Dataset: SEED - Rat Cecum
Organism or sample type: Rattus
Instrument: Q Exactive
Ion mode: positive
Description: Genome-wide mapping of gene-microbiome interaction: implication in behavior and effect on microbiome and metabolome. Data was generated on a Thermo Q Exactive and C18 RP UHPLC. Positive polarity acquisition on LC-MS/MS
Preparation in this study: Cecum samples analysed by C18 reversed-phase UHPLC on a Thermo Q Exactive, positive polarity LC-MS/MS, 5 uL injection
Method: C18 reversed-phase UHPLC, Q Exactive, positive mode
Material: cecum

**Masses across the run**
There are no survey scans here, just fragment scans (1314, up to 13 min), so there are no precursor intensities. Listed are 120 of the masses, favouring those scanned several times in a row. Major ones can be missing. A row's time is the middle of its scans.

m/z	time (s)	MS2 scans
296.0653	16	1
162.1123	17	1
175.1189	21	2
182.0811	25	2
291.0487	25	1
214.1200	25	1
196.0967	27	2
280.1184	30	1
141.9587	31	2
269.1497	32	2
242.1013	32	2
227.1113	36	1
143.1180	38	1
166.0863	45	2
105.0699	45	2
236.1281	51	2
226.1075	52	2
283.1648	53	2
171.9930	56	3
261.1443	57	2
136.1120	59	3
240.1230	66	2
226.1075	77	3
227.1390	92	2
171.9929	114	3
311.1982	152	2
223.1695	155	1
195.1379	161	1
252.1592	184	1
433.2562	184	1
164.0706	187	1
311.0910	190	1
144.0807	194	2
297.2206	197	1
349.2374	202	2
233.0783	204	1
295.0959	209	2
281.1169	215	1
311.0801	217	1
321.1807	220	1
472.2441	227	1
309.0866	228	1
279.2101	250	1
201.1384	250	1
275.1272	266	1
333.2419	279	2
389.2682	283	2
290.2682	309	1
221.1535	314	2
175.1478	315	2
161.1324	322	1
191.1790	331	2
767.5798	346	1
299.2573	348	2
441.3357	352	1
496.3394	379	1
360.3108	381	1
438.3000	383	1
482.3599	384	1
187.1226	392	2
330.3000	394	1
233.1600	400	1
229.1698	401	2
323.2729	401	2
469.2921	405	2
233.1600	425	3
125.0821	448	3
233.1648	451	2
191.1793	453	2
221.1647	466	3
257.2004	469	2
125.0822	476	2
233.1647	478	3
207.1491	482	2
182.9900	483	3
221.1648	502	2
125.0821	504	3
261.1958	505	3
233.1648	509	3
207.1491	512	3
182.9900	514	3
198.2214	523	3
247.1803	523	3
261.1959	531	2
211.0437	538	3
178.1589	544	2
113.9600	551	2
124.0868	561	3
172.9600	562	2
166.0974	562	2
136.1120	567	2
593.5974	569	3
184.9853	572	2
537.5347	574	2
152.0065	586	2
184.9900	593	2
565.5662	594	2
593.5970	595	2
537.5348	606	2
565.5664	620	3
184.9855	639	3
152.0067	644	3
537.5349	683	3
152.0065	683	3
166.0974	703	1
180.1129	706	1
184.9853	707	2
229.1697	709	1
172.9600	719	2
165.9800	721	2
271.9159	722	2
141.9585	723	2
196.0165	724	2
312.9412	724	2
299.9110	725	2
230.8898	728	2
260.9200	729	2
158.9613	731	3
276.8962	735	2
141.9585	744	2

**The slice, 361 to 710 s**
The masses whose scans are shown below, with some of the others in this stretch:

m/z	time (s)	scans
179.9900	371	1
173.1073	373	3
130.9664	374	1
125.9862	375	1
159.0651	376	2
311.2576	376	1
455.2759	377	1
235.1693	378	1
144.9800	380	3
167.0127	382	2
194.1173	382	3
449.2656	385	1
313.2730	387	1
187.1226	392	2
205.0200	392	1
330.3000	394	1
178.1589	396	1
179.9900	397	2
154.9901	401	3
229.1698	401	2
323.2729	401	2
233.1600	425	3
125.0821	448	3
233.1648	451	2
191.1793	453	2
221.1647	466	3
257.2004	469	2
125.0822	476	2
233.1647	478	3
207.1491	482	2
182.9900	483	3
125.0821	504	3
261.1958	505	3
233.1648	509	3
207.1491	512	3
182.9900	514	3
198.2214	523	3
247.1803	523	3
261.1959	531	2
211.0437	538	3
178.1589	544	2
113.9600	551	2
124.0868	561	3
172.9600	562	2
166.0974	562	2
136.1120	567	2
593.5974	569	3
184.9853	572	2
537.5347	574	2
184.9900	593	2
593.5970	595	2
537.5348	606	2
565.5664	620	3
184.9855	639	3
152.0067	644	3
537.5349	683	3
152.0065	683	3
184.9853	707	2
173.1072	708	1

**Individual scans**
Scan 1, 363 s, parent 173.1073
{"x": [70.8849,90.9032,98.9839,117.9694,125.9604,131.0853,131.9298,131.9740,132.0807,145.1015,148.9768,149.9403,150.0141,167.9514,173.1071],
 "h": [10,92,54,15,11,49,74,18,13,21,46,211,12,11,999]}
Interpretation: Reads as inorganic or metal-containing ion. This scan alone may not settle the call. Confidence 0.78.

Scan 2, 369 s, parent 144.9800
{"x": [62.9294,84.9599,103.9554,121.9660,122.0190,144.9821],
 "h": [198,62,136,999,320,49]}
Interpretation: Reads as inorganic or metal-containing ion. Confidence 0.80.

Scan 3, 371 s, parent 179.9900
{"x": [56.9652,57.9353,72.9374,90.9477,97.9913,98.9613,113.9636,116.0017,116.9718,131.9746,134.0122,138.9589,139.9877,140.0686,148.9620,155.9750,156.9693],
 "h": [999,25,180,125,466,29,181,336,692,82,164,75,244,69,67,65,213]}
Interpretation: Reads as inorganic or metal-containing ion. Confidence 0.80.

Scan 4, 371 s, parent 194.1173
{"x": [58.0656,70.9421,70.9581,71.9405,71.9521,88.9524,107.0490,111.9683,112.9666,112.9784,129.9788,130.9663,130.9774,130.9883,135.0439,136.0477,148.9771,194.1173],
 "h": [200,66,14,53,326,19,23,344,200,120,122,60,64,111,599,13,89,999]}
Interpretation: Likely formula C11H16NO2 ([M]+, ion C11H16NO2+).

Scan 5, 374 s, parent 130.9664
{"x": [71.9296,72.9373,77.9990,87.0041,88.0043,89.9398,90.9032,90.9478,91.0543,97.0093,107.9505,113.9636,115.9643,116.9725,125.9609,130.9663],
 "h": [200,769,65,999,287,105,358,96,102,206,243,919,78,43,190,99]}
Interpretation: Reads as inorganic or metal-containing ion. Confidence 0.80.

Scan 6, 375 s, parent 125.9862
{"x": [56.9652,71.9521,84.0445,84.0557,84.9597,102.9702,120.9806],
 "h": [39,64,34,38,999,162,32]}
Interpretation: Likely calcium adduct ion: CaC3H4NO2+. Confidence 0.65.

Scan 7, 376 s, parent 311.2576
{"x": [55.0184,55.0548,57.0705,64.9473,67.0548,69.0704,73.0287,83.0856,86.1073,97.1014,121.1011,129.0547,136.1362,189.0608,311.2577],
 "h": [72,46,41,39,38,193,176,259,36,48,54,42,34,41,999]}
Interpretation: Ion formula C19H35O3+; adduct and structure open. Confidence 0.99.
Peak formulas, by exact mass: 55.0184 C3H3O+ | 55.0548 C4H7+ | 57.0705 C4H9+ | 67.0548 C5H7+ | 69.0704 C5H9+ | 73.0287 C3H5O2+ | 83.0856 C6H11+ | 97.1014 C7H13+ | 121.1011 C9H13+ | 129.0547 C6H9O3+ | 311.2577 precursor

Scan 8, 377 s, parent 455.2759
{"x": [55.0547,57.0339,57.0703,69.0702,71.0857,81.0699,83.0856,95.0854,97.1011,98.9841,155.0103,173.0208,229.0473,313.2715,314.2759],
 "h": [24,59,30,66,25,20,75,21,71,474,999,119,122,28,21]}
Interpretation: Tentatively the lipid LPG O-15:1 (C21H43O8P, [M+H]+). Confidence 0.51.
Peak formulas, by exact mass: 57.0339 C3H5O+ | 69.0702 C5H9+ | 83.0856 C6H11+ | 97.1011 C7H13+ | 98.9841 H4O4P+ | 155.0103 C3H8O5P+ | 173.0208 C3H10O6P+ | 229.0473 C6H14O7P+

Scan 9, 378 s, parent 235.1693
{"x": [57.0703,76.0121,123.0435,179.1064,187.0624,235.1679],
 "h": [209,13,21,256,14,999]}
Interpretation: [M+H]+ of C15H22O2, probably 3,5-Ditert-butyl-4-hydroxybenzaldehyde, CC(C)(C)c1cc(C=O)cc(C(C)(C)C)c1O. Confidence 0.88.
Ranked candidates for C15H22O2 [M+H]+: 3,5-Ditert-butyl-4-hydroxybenzaldehyde, CC(C)(C)c1cc(C=O)cc(C(C)(C)C)c1O (0.88) | 3,5-Di-tert-butylsalicylaldehyde, CC(C)(C)c1cc(C=O)c(O)c(C(C)(C)C)c1 (0.06) | none of these (0.06)
Peak formulas, by exact mass: 57.0703 C4H9+ from *C(C)(C)C | 123.0435 C7H7O2+ | 179.1064 C11H15O2+ from *c1cc(C=O)cc(C(C)(C)C)c1O | 235.1679 precursor

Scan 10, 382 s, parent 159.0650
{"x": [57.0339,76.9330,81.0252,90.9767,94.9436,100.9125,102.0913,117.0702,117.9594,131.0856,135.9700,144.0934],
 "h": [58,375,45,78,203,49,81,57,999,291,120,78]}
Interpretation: Reads as inorganic or metal-containing ion. This scan alone may not settle the call. Confidence 0.78.

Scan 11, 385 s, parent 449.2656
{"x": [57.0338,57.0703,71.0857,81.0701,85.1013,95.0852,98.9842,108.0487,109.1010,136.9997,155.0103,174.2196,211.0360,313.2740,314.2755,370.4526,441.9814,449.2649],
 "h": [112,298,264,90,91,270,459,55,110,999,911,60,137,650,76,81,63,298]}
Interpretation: Tentative composition C22H42O7P+. Another ion of the same compound would help confirm this. Confidence 0.66.
Peak formulas, by exact mass: 57.0338 C3H5O+ | 57.0703 C4H9+ | 71.0857 C5H11+ | 81.0701 C6H9+ | 85.1013 C6H13+ | 95.0852 C7H11+ | 98.9842 H4O4P+ | 109.1010 C8H13+ | 136.9997 C3H6O4P+ | 155.0103 C3H8O5P+ | 211.0360 C6H12O6P+ | 313.2740 C19H37O3+ | 449.2649 precursor

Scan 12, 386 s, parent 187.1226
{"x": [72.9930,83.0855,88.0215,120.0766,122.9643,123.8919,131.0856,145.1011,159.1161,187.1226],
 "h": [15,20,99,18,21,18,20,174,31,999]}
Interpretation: Likely formula C12H14N2 ([M+H]+, ion C12H15N2+). This scan alone may not settle the call. Confidence 0.84.
Ranked candidates for C12H14N2 [M+H]+: 3,5-dimethyl-3,4-dihydro-1H-isoquinoline-2-carbonitrile, Cc1cccc2c1CC(C)N(C#N)C2 (0.29) | 7,8-dimethyl-1,5-diazacyclododeca-3,4,7,9,10,12-hexaene, CC1=C(C)CN=C=CCN=CC=C=C1 (0.11) | C=C1C(C#N)C=CC(C)(C)C1(C)C#N (0.05) | none of these (0.55)
Peak formulas, by exact mass: 83.0855 C6H11+ | 131.0856 C10H11+ (C2H4N2 lost) | 145.1011 C11H13+ (CH2N2 lost) | 187.1226 precursor

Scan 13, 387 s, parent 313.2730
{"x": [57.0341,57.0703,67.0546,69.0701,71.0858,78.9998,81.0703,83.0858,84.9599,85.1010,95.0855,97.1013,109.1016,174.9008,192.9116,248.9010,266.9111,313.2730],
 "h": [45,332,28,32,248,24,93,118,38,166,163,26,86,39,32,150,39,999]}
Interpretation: Probably MG 16:0, C19H38O4, as [M+H-H2O]+. Confidence 0.81.
Peak formulas, by exact mass: 57.0341 C3H5O+ | 57.0703 C4H9+ | 67.0546 C5H7+ | 69.0701 C5H9+ | 71.0858 C5H11+ | 81.0703 C6H9+ | 83.0858 C6H11+ | 85.1010 C6H13+ | 95.0855 C7H11+ | 97.1013 C7H13+ | 109.1016 C8H13+ | 313.2730 precursor

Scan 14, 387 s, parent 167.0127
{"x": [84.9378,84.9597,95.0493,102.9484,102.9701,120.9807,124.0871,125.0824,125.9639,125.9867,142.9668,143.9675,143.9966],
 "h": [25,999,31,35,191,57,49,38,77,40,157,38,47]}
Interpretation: Reads as inorganic or metal-containing ion. Confidence 0.80.

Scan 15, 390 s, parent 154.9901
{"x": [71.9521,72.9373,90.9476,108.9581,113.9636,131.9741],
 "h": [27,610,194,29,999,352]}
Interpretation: Reads as inorganic or metal-containing ion. Confidence 0.80.

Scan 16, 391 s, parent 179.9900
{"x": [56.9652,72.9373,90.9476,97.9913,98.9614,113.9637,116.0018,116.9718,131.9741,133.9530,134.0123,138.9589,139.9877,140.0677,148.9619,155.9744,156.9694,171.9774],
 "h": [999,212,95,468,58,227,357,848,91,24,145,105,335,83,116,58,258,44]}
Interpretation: Reads as inorganic or metal-containing ion. Confidence 0.80.

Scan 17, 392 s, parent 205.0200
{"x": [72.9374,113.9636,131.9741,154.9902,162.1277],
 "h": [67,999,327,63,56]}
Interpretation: Reads as inorganic or metal-containing ion. Confidence 0.80.

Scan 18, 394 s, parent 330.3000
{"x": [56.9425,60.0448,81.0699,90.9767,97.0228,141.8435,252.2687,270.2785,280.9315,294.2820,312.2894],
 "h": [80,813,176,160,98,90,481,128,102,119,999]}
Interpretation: Likely formula C19H39NO3 ([M+H]+, ion C19H40NO3+). Confidence 0.94.
Peak formulas, by exact mass: 60.0448 C2H6NO+ | 81.0699 C6H9+ | 252.2687 C17H34N+ (C2H6O3 lost) | 270.2785 C17H36NO+ (C2H4O2 lost) | 312.2894 C19H38NO2+ (H2O lost)

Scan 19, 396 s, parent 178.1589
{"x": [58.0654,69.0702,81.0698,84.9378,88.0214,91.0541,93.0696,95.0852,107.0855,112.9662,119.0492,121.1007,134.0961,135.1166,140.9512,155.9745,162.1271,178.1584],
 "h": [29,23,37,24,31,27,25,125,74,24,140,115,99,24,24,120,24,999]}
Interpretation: Tentative composition C12H20N+. Confidence 0.75.
Peak formulas, by exact mass: 58.0654 C3H8N+ | 69.0702 C5H9+ | 81.0698 C6H9+ (C6H11N lost) | 91.0541 C7H7+ (C5H13N lost) | 93.0696 C7H9+ (C5H11N lost) | 95.0852 C7H11+ (C5H9N lost) | 107.0855 C8H11+ (C4H9N lost) | 121.1007 C9H13+ (C3H7N lost) | 134.0961 C9H12N+ (C3H8 lost) | 135.1166 C10H15+ (C2H5N lost) | 162.1271 C11H16N+ (CH4 lost) | 178.1584 precursor

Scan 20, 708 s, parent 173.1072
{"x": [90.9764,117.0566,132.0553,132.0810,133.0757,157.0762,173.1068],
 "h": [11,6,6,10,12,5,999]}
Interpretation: Ion formula C11H13N2+; adduct and structure open. Confidence 1.00.
Peak formulas, by exact mass: 117.0566 C8H7N+• | 132.0810 C9H10N+ (C2H3N lost) | 133.0757 C8H9N2+ (C3H4 lost) | 157.0762 C10H9N2+ (CH4 lost) | 173.1068 precursor

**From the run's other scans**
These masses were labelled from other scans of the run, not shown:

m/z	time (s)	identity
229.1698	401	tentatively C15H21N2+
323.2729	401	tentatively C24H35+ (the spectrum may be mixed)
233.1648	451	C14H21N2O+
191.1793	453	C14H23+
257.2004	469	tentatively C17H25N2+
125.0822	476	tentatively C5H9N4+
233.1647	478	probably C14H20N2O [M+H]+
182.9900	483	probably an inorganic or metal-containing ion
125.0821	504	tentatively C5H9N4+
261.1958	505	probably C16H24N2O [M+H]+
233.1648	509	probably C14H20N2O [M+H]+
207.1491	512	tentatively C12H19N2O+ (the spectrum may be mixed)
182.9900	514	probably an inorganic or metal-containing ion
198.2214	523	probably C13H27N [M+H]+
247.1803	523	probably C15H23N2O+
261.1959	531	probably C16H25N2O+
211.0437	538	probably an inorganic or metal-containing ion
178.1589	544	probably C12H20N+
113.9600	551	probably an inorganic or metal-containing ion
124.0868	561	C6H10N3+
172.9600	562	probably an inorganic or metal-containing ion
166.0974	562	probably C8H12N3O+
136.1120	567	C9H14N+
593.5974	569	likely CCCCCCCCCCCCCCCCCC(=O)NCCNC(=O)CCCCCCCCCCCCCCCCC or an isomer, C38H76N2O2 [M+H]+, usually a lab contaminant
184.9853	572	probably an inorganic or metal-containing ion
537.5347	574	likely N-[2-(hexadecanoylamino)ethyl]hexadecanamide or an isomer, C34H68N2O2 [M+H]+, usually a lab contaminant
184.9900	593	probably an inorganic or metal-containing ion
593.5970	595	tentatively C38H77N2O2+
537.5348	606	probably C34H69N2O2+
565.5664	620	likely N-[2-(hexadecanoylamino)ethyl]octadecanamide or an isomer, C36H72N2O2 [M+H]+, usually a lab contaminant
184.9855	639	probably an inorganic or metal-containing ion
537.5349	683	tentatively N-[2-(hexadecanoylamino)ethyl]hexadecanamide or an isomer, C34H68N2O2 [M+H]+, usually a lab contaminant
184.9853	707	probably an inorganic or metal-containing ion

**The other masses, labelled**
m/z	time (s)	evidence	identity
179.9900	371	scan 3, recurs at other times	probably an inorganic or metal-containing ion (perhaps background, or a peak's tail)
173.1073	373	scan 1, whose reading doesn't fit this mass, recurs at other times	unassigned (perhaps background, or a peak's tail)
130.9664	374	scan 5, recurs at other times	probably an inorganic or metal-containing ion (perhaps background, or a peak's tail)
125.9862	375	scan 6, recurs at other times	probably a calcium adduct ion (perhaps background, or a peak's tail)
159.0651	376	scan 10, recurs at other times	probably an inorganic or metal-containing ion (perhaps background, or a peak's tail)
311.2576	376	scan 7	C19H35O3+
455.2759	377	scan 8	tentatively LPG O-15:1, C21H43O8P [M+H]+
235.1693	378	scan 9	likely 3,5-Ditert-butyl-4-hydroxybenzaldehyde, C15H22O2 [M+H]+, usually a lab contaminant
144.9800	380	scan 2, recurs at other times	probably an inorganic or metal-containing ion (perhaps background, or a peak's tail)
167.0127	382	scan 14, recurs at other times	probably an inorganic or metal-containing ion (perhaps background, or a peak's tail)
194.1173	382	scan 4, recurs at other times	probably C11H16NO2 [M]+ (perhaps background, or a peak's tail)
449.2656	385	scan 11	tentatively C22H42O7P+
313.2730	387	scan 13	likely MG 16:0, C19H38O4 [M+H-H2O]+
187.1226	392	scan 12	probably C12H14N2 [M+H]+
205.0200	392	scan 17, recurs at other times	probably an inorganic or metal-containing ion (perhaps background, or a peak's tail)
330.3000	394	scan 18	probably C19H39NO3 [M+H]+
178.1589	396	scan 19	tentatively C12H20N+
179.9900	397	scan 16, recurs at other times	probably an inorganic or metal-containing ion (perhaps background, or a peak's tail)
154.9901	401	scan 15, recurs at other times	probably an inorganic or metal-containing ion (perhaps background, or a peak's tail)
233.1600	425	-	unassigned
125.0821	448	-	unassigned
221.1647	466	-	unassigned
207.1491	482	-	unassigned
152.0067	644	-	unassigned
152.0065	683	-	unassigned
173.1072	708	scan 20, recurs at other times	C11H13N2+ (perhaps background, or a peak's tail)